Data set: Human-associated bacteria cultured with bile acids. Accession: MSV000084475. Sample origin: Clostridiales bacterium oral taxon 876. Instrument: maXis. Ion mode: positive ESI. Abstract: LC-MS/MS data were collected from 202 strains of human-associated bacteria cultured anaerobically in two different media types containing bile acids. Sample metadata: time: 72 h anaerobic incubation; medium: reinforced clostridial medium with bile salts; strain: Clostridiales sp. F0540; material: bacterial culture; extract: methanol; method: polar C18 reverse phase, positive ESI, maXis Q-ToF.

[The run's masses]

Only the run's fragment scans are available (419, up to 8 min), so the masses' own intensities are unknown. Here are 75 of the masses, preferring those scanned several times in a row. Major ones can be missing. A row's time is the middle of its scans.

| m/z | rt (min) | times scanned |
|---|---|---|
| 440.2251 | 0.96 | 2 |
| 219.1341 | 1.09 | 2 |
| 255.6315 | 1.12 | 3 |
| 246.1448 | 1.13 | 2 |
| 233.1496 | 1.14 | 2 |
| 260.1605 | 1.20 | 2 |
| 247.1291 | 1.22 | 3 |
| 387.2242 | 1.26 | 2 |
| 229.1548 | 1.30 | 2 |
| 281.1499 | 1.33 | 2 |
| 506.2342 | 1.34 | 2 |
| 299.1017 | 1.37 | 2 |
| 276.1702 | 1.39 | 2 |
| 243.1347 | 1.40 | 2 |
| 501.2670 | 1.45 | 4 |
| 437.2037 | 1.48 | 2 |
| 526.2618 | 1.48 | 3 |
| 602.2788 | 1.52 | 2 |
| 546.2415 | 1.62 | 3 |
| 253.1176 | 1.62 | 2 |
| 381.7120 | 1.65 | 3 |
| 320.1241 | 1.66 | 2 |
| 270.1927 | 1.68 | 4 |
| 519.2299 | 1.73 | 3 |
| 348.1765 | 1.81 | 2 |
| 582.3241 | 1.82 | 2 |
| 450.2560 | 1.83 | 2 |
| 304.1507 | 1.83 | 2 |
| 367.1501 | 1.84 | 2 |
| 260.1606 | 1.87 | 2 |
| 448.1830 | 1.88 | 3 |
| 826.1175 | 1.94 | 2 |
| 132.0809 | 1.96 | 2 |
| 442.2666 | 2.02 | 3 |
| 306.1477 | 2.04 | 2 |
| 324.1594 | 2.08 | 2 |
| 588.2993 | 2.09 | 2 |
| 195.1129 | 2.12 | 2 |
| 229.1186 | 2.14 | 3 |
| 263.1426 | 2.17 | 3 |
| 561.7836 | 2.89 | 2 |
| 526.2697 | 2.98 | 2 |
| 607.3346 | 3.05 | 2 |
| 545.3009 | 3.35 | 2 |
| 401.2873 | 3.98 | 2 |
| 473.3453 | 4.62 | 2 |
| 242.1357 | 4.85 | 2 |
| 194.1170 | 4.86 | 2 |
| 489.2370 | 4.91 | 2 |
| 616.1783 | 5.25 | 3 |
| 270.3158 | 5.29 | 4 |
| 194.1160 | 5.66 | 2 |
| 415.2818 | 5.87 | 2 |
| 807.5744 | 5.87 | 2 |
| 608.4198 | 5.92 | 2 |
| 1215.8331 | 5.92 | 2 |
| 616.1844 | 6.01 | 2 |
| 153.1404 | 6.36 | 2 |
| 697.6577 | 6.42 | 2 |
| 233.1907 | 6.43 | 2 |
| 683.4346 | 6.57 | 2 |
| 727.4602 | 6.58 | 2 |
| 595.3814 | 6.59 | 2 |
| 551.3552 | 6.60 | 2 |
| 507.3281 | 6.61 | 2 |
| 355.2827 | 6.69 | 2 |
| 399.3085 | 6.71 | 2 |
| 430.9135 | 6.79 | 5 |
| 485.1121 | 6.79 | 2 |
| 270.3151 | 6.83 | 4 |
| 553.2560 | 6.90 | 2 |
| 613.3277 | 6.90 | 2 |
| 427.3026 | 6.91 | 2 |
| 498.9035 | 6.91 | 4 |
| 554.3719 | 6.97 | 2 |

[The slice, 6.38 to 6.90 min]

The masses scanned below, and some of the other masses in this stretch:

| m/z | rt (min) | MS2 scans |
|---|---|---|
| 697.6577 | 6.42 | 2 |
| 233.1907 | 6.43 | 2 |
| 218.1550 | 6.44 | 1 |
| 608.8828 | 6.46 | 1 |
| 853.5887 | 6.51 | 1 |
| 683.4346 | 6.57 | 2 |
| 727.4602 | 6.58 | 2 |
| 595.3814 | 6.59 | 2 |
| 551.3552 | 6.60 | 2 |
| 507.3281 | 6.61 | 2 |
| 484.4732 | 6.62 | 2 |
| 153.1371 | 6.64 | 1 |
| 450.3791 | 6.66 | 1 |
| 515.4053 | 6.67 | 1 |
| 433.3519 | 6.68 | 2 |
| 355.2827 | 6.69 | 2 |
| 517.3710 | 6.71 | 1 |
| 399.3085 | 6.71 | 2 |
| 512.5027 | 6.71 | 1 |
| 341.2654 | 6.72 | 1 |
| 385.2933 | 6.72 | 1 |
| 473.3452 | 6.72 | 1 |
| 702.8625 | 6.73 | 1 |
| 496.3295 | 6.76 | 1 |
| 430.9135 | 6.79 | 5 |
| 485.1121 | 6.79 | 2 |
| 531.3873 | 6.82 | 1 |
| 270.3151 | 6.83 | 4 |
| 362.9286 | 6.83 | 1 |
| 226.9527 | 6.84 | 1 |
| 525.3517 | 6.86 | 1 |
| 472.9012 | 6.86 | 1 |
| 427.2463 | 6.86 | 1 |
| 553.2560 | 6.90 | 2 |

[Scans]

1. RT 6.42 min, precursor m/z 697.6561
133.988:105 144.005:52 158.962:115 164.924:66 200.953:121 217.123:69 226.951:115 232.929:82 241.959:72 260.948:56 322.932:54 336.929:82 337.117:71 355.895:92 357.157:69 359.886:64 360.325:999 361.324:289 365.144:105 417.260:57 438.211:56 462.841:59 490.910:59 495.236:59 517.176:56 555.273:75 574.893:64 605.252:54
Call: Best ion formula, uncertain: C44H86N2NaO2+. This scan alone may not settle the call. (p = 0.84)

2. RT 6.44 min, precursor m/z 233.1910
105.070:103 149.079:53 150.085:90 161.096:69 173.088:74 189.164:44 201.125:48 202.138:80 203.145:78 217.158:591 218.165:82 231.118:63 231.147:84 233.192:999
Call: Low-mass fragments fit 105.070 C8H9+. Formula candidates: C16H25O+ 0.25. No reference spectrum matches.

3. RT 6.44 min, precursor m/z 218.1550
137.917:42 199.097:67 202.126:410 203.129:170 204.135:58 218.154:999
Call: Best ion formula, uncertain: C14H20NO+. This scan alone may not settle the call.

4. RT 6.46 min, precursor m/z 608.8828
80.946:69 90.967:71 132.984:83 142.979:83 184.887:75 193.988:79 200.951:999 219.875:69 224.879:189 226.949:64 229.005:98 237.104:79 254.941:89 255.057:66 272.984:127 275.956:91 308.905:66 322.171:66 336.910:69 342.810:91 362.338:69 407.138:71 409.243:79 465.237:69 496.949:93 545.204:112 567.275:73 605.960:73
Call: Reads as inorganic or metal-containing ion. (p = 0.65)

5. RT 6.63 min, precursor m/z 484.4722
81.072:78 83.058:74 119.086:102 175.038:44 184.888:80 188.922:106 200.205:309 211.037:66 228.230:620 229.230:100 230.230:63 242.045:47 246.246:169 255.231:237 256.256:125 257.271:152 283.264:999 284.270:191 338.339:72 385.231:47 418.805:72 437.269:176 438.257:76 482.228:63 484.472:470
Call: Composition C30H62NO3+; not identified further. This scan alone may not settle the call.

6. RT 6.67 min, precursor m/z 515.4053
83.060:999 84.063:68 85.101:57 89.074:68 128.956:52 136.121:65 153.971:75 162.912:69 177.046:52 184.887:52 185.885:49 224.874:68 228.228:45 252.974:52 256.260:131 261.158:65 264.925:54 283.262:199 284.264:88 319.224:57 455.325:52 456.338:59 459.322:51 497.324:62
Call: Low-mass fragments fit 85.101 C6H13+, 83.060 C4H7N2+. Formula candidates: C28H55N2O6+ 0.15. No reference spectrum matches.

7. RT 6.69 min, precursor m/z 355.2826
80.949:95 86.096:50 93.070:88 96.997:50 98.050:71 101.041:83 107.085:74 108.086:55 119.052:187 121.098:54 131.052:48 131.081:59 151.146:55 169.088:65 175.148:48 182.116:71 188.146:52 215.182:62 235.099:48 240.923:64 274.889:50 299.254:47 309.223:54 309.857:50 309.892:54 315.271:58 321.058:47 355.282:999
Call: Low-mass fragments fit 131.081 C5H11N2O2+, 107.085 C8H11+, 93.070 C7H9+, 86.096 C5H12N+. Often a marker: 86.096 (leucine or isoleucine immonium); isomers are possible. No confident formula. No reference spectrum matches.

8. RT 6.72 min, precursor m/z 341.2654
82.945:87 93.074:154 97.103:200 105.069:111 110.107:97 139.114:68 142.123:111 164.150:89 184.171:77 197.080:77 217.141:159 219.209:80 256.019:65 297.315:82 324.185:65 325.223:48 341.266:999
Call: Low-mass fragments fit 105.069 C8H9+. No confident formula. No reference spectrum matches.

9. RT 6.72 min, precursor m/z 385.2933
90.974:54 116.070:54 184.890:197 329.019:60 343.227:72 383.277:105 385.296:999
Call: Reads as siloxane background ion. This scan alone may not settle the call. (p = 0.91)

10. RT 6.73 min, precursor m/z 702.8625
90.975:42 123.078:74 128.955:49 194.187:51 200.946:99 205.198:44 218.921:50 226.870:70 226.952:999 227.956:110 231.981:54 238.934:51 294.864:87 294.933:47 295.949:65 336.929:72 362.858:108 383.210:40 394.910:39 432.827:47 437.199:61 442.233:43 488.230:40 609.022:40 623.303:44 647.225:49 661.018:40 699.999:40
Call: Reads as salt cluster ion. This scan alone may not settle the call. (p = 0.79)

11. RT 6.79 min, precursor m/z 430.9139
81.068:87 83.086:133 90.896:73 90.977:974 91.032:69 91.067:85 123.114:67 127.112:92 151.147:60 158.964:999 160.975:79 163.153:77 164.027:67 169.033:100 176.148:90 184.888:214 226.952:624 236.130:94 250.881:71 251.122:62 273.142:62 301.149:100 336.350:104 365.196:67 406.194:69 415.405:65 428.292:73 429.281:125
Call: Reads as salt cluster ion. (p = 0.80)

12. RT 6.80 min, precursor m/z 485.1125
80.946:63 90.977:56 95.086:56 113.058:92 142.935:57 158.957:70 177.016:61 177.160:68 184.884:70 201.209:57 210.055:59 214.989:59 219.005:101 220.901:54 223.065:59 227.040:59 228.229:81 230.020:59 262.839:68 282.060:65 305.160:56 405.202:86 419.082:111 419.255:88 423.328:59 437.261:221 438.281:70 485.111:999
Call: Best ion formula, uncertain: C23H21F3N2NaO3S+. Another ion of the same compound would help confirm this.

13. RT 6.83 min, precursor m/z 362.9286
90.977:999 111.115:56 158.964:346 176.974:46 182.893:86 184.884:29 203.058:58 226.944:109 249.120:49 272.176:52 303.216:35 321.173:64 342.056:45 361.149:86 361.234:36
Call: Reads as salt cluster ion. (p = 0.80)

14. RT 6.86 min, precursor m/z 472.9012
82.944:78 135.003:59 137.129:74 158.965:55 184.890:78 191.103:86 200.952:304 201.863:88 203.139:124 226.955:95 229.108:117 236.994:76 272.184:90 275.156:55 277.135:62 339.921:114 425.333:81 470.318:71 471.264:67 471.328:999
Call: Reads as inorganic or metal-containing ion. This scan alone may not settle the call. (p = 0.67)

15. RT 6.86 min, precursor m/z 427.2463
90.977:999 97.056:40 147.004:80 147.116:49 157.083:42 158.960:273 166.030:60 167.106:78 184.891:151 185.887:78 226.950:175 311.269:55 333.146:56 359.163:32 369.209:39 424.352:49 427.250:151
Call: Best ion formula, uncertain: C24H36NaO5+. This scan alone may not settle the call. Much of the strong signal is not assigned to this ion.

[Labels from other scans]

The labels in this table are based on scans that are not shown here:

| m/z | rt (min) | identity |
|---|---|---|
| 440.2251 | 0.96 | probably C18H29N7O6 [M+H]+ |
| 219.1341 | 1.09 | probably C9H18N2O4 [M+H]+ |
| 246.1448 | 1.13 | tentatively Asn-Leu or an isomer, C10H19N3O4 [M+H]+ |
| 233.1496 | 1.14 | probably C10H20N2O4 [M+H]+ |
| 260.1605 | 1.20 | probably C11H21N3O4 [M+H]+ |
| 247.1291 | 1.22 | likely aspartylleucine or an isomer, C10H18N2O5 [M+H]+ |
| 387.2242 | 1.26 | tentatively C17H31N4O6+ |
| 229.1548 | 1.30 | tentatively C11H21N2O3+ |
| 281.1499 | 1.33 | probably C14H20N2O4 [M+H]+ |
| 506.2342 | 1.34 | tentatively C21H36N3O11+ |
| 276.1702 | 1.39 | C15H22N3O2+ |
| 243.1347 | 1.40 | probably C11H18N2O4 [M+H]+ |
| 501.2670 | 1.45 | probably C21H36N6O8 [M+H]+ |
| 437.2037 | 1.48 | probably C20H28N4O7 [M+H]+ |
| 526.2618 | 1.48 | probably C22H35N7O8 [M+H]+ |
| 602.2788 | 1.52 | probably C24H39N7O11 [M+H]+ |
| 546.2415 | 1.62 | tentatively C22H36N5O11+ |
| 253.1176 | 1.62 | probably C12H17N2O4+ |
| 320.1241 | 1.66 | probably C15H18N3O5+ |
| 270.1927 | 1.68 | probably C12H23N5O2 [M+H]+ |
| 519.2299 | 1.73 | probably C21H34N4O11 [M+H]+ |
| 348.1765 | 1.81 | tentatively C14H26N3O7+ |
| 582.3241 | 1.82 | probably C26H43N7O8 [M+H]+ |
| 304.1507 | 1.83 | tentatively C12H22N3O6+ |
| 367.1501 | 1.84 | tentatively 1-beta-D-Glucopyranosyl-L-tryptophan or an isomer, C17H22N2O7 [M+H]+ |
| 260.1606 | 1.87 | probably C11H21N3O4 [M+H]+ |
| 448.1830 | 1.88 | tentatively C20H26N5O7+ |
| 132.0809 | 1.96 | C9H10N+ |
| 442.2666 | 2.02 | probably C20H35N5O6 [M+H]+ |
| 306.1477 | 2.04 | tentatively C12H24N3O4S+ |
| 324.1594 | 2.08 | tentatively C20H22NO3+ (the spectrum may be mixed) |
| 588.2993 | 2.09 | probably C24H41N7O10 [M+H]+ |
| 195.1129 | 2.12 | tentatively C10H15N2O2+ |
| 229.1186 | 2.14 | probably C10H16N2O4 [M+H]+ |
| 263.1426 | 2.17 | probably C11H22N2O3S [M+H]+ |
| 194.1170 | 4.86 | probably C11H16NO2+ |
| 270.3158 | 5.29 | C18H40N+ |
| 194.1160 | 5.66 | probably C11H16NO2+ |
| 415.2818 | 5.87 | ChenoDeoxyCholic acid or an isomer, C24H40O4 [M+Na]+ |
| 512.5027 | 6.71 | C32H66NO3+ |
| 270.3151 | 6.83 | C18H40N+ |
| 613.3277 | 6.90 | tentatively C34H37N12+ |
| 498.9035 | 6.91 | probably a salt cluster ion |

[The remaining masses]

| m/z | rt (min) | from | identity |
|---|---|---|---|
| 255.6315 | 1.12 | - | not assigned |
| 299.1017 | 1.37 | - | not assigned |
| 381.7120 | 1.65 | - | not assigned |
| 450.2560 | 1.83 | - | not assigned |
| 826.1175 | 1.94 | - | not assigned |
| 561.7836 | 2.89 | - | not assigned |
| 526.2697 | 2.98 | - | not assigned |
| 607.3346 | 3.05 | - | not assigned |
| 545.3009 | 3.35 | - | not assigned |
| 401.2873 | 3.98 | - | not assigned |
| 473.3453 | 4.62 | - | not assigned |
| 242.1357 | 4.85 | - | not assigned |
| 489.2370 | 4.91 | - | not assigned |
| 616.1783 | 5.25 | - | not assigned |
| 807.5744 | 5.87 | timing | probably [2M+Na]+ of the molecule that gives 415.2818 (ChenoDeoxyCholic acid or an isomer) |
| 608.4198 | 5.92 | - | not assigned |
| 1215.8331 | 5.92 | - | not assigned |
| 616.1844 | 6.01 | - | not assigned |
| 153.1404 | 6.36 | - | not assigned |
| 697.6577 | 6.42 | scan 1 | tentatively C44H86N2NaO2+ |
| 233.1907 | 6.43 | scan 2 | not assigned |
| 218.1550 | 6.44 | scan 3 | tentatively C14H20NO+ |
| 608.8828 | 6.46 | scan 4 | probably an inorganic or metal-containing ion |
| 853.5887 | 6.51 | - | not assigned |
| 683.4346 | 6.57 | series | likely a PEG-type polymer or detergent, in a series with steps of C2H4O |
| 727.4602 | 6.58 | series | likely a PEG-type polymer or detergent, in a series with steps of C2H4O |
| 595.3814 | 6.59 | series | likely a PEG-type polymer or detergent, in a series with steps of C2H4O |
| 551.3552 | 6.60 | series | likely a PEG-type polymer or detergent, in a series with steps of C2H4O |
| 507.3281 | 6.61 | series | likely a PEG-type polymer or detergent, in a series with steps of C2H4O |
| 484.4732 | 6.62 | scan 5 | probably C30H62NO3+ |
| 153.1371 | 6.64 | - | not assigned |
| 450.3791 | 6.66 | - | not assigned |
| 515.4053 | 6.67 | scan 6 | not assigned |
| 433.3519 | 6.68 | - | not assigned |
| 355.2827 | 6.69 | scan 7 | not assigned |
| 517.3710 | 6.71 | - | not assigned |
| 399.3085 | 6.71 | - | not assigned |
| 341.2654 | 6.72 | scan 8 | not assigned |
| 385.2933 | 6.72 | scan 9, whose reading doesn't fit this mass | not assigned |
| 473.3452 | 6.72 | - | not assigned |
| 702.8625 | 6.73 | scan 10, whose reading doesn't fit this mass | not assigned |
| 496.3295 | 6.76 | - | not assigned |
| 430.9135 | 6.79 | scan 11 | probably a salt cluster ion |
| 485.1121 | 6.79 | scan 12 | tentatively C23H21F3N2NaO3S+ |
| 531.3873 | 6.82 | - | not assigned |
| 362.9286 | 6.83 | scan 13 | probably a salt cluster ion |
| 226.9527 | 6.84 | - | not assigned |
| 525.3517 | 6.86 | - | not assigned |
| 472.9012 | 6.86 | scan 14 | probably an inorganic or metal-containing ion |
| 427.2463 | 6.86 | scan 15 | tentatively C24H36NaO5+ (the spectrum may be mixed) |
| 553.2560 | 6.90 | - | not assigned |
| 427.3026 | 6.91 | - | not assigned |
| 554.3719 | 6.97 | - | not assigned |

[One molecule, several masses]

- At 5.87 min, 2 masses probably come from one molecule, ChenoDeoxyCholic acid or an isomer (C24H40O4): 415.2818 [M+Na]+ and 807.5744 [2M+Na]+.